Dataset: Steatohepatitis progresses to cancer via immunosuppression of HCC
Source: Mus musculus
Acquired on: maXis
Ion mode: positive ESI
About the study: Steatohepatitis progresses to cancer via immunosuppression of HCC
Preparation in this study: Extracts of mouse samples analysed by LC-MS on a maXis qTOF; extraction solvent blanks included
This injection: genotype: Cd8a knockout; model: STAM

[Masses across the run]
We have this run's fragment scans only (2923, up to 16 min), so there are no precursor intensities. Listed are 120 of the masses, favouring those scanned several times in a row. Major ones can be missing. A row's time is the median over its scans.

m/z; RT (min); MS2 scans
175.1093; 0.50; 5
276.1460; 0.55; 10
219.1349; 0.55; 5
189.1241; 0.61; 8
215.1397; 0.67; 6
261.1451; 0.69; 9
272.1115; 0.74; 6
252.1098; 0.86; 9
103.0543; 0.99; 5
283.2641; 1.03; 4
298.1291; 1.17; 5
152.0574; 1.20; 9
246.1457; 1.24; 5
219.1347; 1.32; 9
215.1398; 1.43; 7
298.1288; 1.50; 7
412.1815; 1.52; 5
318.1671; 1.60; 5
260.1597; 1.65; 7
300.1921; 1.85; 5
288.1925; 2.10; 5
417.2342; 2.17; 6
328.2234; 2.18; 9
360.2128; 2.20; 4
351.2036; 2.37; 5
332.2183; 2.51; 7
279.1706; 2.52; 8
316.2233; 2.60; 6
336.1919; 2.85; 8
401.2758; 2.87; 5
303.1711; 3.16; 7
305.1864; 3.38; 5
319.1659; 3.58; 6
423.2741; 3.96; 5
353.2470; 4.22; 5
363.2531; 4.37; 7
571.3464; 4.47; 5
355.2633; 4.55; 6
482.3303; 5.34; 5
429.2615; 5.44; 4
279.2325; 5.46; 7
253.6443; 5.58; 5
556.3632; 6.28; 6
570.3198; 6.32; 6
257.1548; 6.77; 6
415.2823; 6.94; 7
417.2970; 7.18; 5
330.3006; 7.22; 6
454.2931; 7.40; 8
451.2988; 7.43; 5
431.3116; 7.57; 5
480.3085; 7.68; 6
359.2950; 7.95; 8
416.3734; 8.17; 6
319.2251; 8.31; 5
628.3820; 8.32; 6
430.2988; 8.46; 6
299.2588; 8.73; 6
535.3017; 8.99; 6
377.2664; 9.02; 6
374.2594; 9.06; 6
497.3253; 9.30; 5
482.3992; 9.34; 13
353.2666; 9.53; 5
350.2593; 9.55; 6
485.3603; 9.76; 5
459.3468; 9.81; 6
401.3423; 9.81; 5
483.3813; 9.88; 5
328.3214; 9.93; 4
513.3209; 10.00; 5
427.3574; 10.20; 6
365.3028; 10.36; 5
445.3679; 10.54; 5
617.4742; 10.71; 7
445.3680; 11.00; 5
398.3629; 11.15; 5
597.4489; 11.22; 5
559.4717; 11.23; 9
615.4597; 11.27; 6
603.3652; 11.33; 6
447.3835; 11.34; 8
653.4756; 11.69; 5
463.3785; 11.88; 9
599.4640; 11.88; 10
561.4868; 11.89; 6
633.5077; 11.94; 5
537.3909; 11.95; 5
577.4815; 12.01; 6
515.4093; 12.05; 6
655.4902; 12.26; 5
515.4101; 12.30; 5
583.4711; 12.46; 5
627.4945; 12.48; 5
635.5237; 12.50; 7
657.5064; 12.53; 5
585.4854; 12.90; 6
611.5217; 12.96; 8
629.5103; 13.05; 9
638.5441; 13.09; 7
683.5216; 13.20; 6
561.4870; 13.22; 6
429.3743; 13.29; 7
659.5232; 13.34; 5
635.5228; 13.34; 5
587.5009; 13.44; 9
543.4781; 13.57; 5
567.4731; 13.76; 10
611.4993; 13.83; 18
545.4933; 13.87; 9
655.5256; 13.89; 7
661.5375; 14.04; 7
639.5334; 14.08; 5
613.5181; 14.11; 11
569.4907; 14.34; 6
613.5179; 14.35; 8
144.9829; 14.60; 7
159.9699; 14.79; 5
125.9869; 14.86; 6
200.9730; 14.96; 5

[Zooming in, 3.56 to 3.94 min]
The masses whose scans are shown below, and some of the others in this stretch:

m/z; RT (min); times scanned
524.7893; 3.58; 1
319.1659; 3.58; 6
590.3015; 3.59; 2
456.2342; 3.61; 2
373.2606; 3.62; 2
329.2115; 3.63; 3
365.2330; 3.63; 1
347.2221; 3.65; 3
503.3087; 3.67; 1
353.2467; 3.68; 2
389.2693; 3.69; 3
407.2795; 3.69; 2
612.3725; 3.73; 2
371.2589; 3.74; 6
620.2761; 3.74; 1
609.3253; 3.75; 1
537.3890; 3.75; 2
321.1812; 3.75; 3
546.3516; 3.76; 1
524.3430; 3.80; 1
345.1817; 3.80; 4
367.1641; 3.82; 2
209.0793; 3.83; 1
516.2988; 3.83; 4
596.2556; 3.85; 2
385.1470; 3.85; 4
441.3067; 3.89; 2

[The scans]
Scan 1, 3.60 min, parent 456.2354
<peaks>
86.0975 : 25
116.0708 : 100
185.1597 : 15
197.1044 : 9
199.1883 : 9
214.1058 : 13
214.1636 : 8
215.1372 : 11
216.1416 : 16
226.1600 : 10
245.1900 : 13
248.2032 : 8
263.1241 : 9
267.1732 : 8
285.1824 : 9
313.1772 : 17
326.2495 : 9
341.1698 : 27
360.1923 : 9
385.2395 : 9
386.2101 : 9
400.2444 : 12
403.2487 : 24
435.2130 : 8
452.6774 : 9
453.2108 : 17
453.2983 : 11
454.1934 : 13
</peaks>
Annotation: By mass alone: 116.0708 C5H10NO2+. No confident formula. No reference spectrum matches.

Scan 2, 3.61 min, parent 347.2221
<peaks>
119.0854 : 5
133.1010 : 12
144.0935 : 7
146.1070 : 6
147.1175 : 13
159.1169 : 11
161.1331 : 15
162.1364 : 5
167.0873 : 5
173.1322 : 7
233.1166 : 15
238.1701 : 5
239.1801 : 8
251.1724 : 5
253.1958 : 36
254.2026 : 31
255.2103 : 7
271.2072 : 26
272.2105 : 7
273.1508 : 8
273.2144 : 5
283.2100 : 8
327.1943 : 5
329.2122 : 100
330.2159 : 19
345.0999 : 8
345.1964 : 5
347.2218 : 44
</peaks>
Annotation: The ion is C21H31O4+.

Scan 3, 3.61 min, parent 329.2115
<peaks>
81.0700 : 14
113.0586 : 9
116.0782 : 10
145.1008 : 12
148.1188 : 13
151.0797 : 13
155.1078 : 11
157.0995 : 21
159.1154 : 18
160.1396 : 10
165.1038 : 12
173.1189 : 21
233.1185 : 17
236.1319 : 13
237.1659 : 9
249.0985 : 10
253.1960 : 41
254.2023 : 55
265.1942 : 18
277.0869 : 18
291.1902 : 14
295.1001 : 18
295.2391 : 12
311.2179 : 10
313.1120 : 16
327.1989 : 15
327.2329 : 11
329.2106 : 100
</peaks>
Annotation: Losses from the precursor: CH2O2 + H2O to 265.1942. By mass alone: 145.1008 C11H13+, 81.0700 C6H9+. No confident formula. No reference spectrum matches.

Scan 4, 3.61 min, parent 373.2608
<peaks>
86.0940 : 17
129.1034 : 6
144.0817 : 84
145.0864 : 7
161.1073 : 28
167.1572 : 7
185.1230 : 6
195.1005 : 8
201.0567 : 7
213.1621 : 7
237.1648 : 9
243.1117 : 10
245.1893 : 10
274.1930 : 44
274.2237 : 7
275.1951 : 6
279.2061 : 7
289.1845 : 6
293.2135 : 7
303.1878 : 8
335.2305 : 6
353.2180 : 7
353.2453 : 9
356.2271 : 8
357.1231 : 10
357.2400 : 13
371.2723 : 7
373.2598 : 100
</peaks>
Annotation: Best ion formula, uncertain: C21H33N4O2+. This scan alone may not settle the call.

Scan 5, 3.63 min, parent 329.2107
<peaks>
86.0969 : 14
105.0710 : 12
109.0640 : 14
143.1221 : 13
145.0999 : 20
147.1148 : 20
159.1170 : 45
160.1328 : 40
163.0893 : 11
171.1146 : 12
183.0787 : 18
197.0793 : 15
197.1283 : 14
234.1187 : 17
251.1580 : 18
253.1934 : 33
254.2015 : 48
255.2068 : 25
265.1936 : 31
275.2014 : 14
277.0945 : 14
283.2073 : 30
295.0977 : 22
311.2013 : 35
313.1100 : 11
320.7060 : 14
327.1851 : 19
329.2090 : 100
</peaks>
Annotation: Losses from the precursor: CH2O2 + H2O to 265.1936. By mass alone: 159.1170 C12H15+, 86.0969 C5H12N+. No confident formula. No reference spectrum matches.

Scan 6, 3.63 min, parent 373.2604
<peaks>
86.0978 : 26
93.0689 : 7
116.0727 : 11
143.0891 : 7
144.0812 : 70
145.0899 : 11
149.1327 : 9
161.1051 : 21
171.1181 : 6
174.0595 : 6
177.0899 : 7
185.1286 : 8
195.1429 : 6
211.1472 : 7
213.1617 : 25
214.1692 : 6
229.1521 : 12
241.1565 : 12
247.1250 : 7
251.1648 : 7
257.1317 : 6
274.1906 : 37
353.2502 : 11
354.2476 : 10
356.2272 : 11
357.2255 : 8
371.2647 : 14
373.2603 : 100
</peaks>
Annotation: The ion is C21H33N4O2+. This scan alone may not settle the call.

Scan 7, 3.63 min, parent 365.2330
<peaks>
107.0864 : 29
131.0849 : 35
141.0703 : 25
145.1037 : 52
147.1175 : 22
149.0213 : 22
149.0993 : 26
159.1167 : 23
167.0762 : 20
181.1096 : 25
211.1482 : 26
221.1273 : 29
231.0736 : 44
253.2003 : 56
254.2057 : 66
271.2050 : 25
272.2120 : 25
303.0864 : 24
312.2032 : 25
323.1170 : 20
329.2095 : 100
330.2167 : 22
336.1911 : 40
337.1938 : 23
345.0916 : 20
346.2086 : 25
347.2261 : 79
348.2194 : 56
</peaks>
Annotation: By mass alone: 159.1167 C12H15+, 141.0703 C11H9+, 131.0849 C10H11+. No confident formula. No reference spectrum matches.

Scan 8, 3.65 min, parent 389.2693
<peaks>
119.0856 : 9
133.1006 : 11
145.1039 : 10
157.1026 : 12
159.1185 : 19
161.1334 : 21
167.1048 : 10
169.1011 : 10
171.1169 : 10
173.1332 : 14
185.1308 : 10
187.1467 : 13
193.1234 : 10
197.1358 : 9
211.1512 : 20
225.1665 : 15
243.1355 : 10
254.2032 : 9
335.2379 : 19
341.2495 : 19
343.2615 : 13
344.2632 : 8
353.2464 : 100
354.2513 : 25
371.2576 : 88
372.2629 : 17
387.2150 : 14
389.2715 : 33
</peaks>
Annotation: The ion is C24H37O4+. This scan alone may not settle the call. Estimated probability 0.98.
Fragment ions:
  119.0856: C9H11+
  133.1006: C10H13+
  169.1011: C13H13+
  171.1169: C13H15+
  173.1332: C13H17+
  335.2379: C24H31O+
  343.2615: C23H35O2+
  353.2464: C24H33O2+
  371.2576: C24H35O3+
  389.2715: precursor
Possible structures (probability):
  CC(CCC(=O)O)C1CCC2C3C(O)C(O)C4CC(O)CCC4(C)C3CC(O)C12C as [M+H-2H2O]+ 0.09
  3,12-Diketocholanic acid, CC(CCC(=O)O)C1CCC2C3CCC4CC(=O)CCC4(C)C3CC(=O)C12C as [M+H]+ 0.08
  none of these 0.83

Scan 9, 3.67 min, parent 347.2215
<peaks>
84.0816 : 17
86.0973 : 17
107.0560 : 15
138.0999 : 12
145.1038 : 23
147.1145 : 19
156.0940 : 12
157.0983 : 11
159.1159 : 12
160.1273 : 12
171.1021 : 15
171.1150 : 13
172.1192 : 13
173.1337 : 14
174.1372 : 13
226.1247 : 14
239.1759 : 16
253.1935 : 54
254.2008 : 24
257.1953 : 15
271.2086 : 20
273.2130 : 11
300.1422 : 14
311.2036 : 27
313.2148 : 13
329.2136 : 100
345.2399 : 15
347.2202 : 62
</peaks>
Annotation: By mass alone: 172.1192 C6H14N5O+, 171.1021 C9H15O3+. No confident formula. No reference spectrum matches.

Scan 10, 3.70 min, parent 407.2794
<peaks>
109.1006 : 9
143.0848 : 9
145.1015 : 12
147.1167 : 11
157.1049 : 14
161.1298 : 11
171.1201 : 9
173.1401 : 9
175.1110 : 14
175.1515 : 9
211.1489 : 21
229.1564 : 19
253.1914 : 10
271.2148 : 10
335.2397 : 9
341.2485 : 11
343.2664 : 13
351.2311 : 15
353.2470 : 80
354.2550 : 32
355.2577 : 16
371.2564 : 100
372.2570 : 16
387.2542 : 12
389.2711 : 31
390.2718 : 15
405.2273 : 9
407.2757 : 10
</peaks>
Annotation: C24H39O5+; most likely C24H38O5 as [M+H]+. No structure assigned. Estimated probability 0.73. Likely class: Steroids and steroid derivatives.
Fragment ions:
  109.1006: C8H13+
  143.0848: C11H11+
  145.1015: C11H13+
  147.1167: C11H15+
  175.1110: C12H15O+
  341.2485: C23H33O2+
  353.2470: C24H33O2+
  354.2550: C24H34O2+•
  371.2564: C24H35O3+
  407.2757: precursor
Possible structures for C24H38O5 [M+H]+ (probability):
  3-Dehydrocholic acid, CC(CCC(=O)O)C1CCC2C3C(O)CC4CC(=O)CCC4(C)C3CC(O)C12C 0.23
  none of these 0.77

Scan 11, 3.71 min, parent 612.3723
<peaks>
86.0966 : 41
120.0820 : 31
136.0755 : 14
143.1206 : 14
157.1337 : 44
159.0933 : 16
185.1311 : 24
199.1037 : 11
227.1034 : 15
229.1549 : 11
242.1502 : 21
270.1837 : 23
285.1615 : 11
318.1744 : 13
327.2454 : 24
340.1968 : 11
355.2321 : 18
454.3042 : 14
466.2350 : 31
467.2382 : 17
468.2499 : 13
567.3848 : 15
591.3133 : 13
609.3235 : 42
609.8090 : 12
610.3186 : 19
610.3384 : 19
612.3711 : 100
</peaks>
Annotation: Best ion formula, uncertain: C28H50N7O8+. This scan alone may not settle the call.

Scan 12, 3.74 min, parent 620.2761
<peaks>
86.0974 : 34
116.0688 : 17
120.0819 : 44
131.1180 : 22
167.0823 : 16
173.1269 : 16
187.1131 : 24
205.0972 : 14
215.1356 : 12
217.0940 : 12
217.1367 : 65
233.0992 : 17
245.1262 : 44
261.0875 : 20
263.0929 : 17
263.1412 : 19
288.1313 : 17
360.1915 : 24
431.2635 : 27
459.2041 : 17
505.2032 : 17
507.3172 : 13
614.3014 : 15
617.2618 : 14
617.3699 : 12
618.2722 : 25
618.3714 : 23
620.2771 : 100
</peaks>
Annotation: C29H42N5O8S+; most likely C29H41N5O8S as [M+H]+. No structure assigned. This scan alone may not settle the call. Estimated probability 0.86.
Fragment ions:
  131.1180: C6H15N2O+
  167.0823: C8H11N2O2+
  205.0972: C11H13N2O2+
  217.1367: C10H21N2OS+
  233.0992: C14H17OS+
  261.0875: C13H13N2O4+
  263.0929: C15H11N4O+
  288.1313: C12H20N2O6+•
  505.2032: C28H31N3O4S+•
  620.2771: precursor
Possible structures for C29H41N5O8S [M+H]+ (probability):
  CSCCC(NC(=O)C(N)CCC(=O)O)C(=O)N1CCCC1C(=O)NC(Cc1ccccc1)C(=O)N1CCCC1C(=O)O (in silico) 0.19
  none of these 0.81

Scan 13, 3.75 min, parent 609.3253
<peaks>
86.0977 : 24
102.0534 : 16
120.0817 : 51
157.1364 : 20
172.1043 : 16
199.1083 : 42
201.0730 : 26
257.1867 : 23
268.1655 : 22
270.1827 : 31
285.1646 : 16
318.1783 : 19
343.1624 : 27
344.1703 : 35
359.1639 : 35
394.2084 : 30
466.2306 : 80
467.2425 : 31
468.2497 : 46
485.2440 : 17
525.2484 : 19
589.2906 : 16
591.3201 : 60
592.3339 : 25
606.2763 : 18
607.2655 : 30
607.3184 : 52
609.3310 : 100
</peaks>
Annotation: C33H45N4O7+; most likely C33H44N4O7 as [M+H]+. No structure assigned. This scan alone may not settle the call. Estimated probability 0.74.
Fragment ions:
  199.1083: C9H15N2O3+
  257.1867: C13H25N2O3+
  268.1655: C13H22N3O3+
  343.1624: C16H25NO7+•
  344.1703: C16H26NO7+
  359.1639: C24H23O3+
  394.2084: C20H30N2O6+•
  467.2425: C28H35O6+
  468.2497: C26H34N3O5+
  485.2440: C30H33N2O4+
  525.2484: C31H33N4O4+
  609.3310: precursor

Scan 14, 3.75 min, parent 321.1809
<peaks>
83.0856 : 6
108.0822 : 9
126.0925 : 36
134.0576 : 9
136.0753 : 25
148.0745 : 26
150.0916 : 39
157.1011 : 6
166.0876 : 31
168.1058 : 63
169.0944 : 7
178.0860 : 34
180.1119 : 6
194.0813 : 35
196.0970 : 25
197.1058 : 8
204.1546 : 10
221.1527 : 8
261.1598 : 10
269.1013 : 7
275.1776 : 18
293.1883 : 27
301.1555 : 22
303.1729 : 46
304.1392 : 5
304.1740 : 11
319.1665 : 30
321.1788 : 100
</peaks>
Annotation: Best ion formula, uncertain: C17H25N2O4+. This scan alone may not settle the call.

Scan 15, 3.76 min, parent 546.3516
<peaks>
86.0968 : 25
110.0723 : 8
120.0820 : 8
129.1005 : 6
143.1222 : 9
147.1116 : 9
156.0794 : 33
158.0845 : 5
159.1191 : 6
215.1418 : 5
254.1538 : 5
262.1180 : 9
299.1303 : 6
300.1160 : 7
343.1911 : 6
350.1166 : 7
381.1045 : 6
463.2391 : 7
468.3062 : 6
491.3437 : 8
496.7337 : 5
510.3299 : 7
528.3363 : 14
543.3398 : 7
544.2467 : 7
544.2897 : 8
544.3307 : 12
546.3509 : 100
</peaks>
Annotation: Best ion formula, uncertain: C28H49N3NaO6+.

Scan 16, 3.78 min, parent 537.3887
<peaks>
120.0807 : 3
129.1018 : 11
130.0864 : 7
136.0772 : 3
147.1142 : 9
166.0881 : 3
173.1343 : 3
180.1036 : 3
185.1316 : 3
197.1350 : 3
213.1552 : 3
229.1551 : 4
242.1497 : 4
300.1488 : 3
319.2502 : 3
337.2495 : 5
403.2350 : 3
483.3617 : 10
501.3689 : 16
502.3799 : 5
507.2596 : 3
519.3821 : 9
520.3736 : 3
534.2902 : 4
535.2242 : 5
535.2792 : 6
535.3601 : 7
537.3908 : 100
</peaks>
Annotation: Best ion formula, uncertain: C30H53N2O6+.

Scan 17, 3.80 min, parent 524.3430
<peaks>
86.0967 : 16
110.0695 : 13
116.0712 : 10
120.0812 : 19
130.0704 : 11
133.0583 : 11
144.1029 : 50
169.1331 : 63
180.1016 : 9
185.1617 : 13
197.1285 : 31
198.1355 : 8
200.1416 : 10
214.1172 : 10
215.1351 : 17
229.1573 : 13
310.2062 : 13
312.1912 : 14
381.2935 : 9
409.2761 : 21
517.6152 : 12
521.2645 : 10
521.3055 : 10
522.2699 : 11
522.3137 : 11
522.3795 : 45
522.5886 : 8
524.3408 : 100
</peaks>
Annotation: Best ion formula, uncertain: C26H46N5O6+. This scan alone may not settle the call.

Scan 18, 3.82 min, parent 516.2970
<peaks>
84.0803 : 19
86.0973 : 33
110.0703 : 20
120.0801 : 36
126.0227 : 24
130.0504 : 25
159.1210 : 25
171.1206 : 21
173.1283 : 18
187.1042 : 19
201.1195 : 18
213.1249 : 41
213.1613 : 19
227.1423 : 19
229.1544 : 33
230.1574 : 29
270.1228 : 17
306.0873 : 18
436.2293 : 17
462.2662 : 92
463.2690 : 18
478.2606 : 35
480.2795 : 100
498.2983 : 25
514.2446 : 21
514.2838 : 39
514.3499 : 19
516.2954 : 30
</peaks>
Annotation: Best ion formula, uncertain: C26H46NO7S+. This scan alone may not settle the call.

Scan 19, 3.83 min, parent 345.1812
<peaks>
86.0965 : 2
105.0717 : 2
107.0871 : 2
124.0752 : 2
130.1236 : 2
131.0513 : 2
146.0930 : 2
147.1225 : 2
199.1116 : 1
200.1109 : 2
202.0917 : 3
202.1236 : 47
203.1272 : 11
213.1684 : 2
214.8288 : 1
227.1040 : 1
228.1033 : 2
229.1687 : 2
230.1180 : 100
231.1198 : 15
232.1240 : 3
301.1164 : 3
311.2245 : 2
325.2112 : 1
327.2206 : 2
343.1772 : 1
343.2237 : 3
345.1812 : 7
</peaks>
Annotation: C19H25N2O4+; most likely C19H24N2O4 as [M+H]+. No structure assigned. This scan alone may not settle the call. Estimated probability 0.84.
Fragment ions:
  230.1180: C14H16NO2+
  345.1812: precursor

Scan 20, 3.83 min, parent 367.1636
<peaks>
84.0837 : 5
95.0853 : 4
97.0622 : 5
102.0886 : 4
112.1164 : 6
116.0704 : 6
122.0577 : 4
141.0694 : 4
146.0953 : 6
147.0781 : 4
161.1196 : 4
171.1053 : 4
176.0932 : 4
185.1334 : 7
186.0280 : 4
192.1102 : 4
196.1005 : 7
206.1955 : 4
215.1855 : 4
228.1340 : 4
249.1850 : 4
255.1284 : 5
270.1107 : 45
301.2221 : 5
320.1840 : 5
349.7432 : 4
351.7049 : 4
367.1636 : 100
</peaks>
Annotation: Appears at about the same time as scan 19, and together they fit one molecule, C19H24N2O4, as [M+H]+ there and [M+Na]+ here. So this ion is probably C19H24N2NaO4+.
Fragment ions:
  95.0853: C7H11+
  97.0622: C4H10NaO+
  116.0704: C5H10NO2+
  122.0577: C5H9NNaO+
  141.0694: C11H9+
  146.0953: C10H12N+
  147.0781: C8H12NaO+
  270.1107: C14H17NNaO3+
  367.1636: precursor

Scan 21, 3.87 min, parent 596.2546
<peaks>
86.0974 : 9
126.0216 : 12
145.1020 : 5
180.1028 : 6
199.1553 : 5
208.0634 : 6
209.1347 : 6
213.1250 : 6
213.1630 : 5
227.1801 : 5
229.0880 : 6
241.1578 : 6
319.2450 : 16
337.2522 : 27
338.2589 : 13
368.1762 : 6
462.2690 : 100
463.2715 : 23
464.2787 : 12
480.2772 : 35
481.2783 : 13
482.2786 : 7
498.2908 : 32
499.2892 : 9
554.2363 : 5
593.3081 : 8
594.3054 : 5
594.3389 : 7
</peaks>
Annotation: Tentatively 3-Sulfocholyltaurine, CC(CCC(=O)NCCS(=O)(=O)O)C1CCC2C3C(O)CC4CC(OS(=O)(=O)O)CCC4(C)C3CC(O)C12C or a related isomer (C26H45NO10S2, [M+H]+). Estimated probability 0.51.
Fragment ions:
  126.0216: C2H8NO3S+
  145.1020: C11H13+
  208.0634: C7H14NO4S+
  209.1347: C13H21S+
  213.1630: C16H21+
  227.1801: C17H23+
  241.1578: C17H21O+
  319.2450: C21H35S+
  337.2522: C24H33O+
  338.2589: C24H34O+•
  482.2786: C22H44NO8S+
  499.2892: C26H43O9+
Possible structures for C26H45NO10S2 [M+H]+ (probability):
  3-Sulfocholyltaurine, CC(CCC(=O)NCCS(=O)(=O)O)C1CCC2C3C(O)CC4CC(OS(=O)(=O)O)CCC4(C)C3CC(O)C12C 0.32
  CC(CCC(=O)NCCS(=O)(=O)O)C1CCC2C3C(OS(=O)(=O)O)CC4CC(O)CCC4(C)C3CC(O)C12C 0.07
  CC(CCC(=O)NCCS(=O)(=O)O)C1CCC2C3C(OS(=O)(=O)O)C(O)C4CC(O)CCC4(C)C3CCC12C 0.03
  none of these 0.58

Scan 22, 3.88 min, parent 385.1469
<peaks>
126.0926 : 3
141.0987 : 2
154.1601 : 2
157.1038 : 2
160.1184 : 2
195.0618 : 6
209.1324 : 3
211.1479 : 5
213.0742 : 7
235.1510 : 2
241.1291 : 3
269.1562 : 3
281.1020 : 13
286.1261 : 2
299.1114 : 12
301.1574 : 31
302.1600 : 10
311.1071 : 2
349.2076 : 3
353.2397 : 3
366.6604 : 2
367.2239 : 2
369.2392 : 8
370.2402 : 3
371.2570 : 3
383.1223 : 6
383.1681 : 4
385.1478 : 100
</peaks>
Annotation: Best ion formula, uncertain: C16H26NaO9+.

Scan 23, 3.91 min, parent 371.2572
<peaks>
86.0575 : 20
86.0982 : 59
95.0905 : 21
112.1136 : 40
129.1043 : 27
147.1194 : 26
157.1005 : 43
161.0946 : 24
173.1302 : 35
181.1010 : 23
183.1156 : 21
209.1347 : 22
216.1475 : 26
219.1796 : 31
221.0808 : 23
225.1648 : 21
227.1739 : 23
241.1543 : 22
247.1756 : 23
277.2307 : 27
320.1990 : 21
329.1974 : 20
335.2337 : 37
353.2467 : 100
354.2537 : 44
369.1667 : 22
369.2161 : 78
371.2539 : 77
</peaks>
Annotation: This mass peaks at the same time as that of scan 10, and together they fit one molecule, C24H38O5, as [M+H]+ there and [M+H-2H2O]+ here. From this scan alone: Losses from the precursor: H2O to 353.2467. By mass alone: 157.1005 C12H13+. No confident formula. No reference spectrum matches.

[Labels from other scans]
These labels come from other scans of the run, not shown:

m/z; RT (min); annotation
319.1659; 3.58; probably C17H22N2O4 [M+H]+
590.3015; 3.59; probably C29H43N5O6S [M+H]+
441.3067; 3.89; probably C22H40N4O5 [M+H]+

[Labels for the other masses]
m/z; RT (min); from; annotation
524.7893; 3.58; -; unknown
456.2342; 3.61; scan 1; unknown
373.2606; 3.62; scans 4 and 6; tentatively C21H33N4O2+
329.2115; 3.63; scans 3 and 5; unknown
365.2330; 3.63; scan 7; unknown
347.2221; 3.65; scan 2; probably C21H31O4+
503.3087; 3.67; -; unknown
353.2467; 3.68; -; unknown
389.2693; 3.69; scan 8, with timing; probably [M+H-H2O]+ of the molecule that gives 407.2795 (C24H38O5)
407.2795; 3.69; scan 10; probably C24H38O5 [M+H]+
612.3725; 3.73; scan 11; tentatively C28H50N7O8+
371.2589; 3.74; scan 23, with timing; probably [M+H-2H2O]+ of the molecule that gives 407.2795 (C24H38O5)
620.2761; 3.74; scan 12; probably C29H41N5O8S [M+H]+
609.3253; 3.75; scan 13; probably C33H44N4O7 [M+H]+
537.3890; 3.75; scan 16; tentatively C30H53N2O6+
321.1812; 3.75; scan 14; tentatively C17H25N2O4+
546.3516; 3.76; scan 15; tentatively C28H49N3NaO6+
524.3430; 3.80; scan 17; tentatively C26H46N5O6+
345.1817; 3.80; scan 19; probably C19H24N2O4 [M+H]+
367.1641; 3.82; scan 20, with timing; probably [M+Na]+ of the molecule that gives 345.1817 (C19H24N2O4)
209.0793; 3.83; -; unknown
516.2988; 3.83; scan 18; tentatively C26H46NO7S+
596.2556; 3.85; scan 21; tentatively 3-Sulfocholyltaurine or an isomer, C26H45NO10S2 [M+H]+
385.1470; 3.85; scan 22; tentatively C16H26NaO9+

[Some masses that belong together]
- At 3.69 min, 3 masses probably come from one molecule, C24H38O5: 407.2795 [M+H]+, 389.2693 [M+H-H2O]+ and 371.2589 [M+H-2H2O]+.
- At 3.80 min, 2 masses probably come from one molecule, C19H24N2O4: 345.1817 [M+H]+ and 367.1641 [M+Na]+.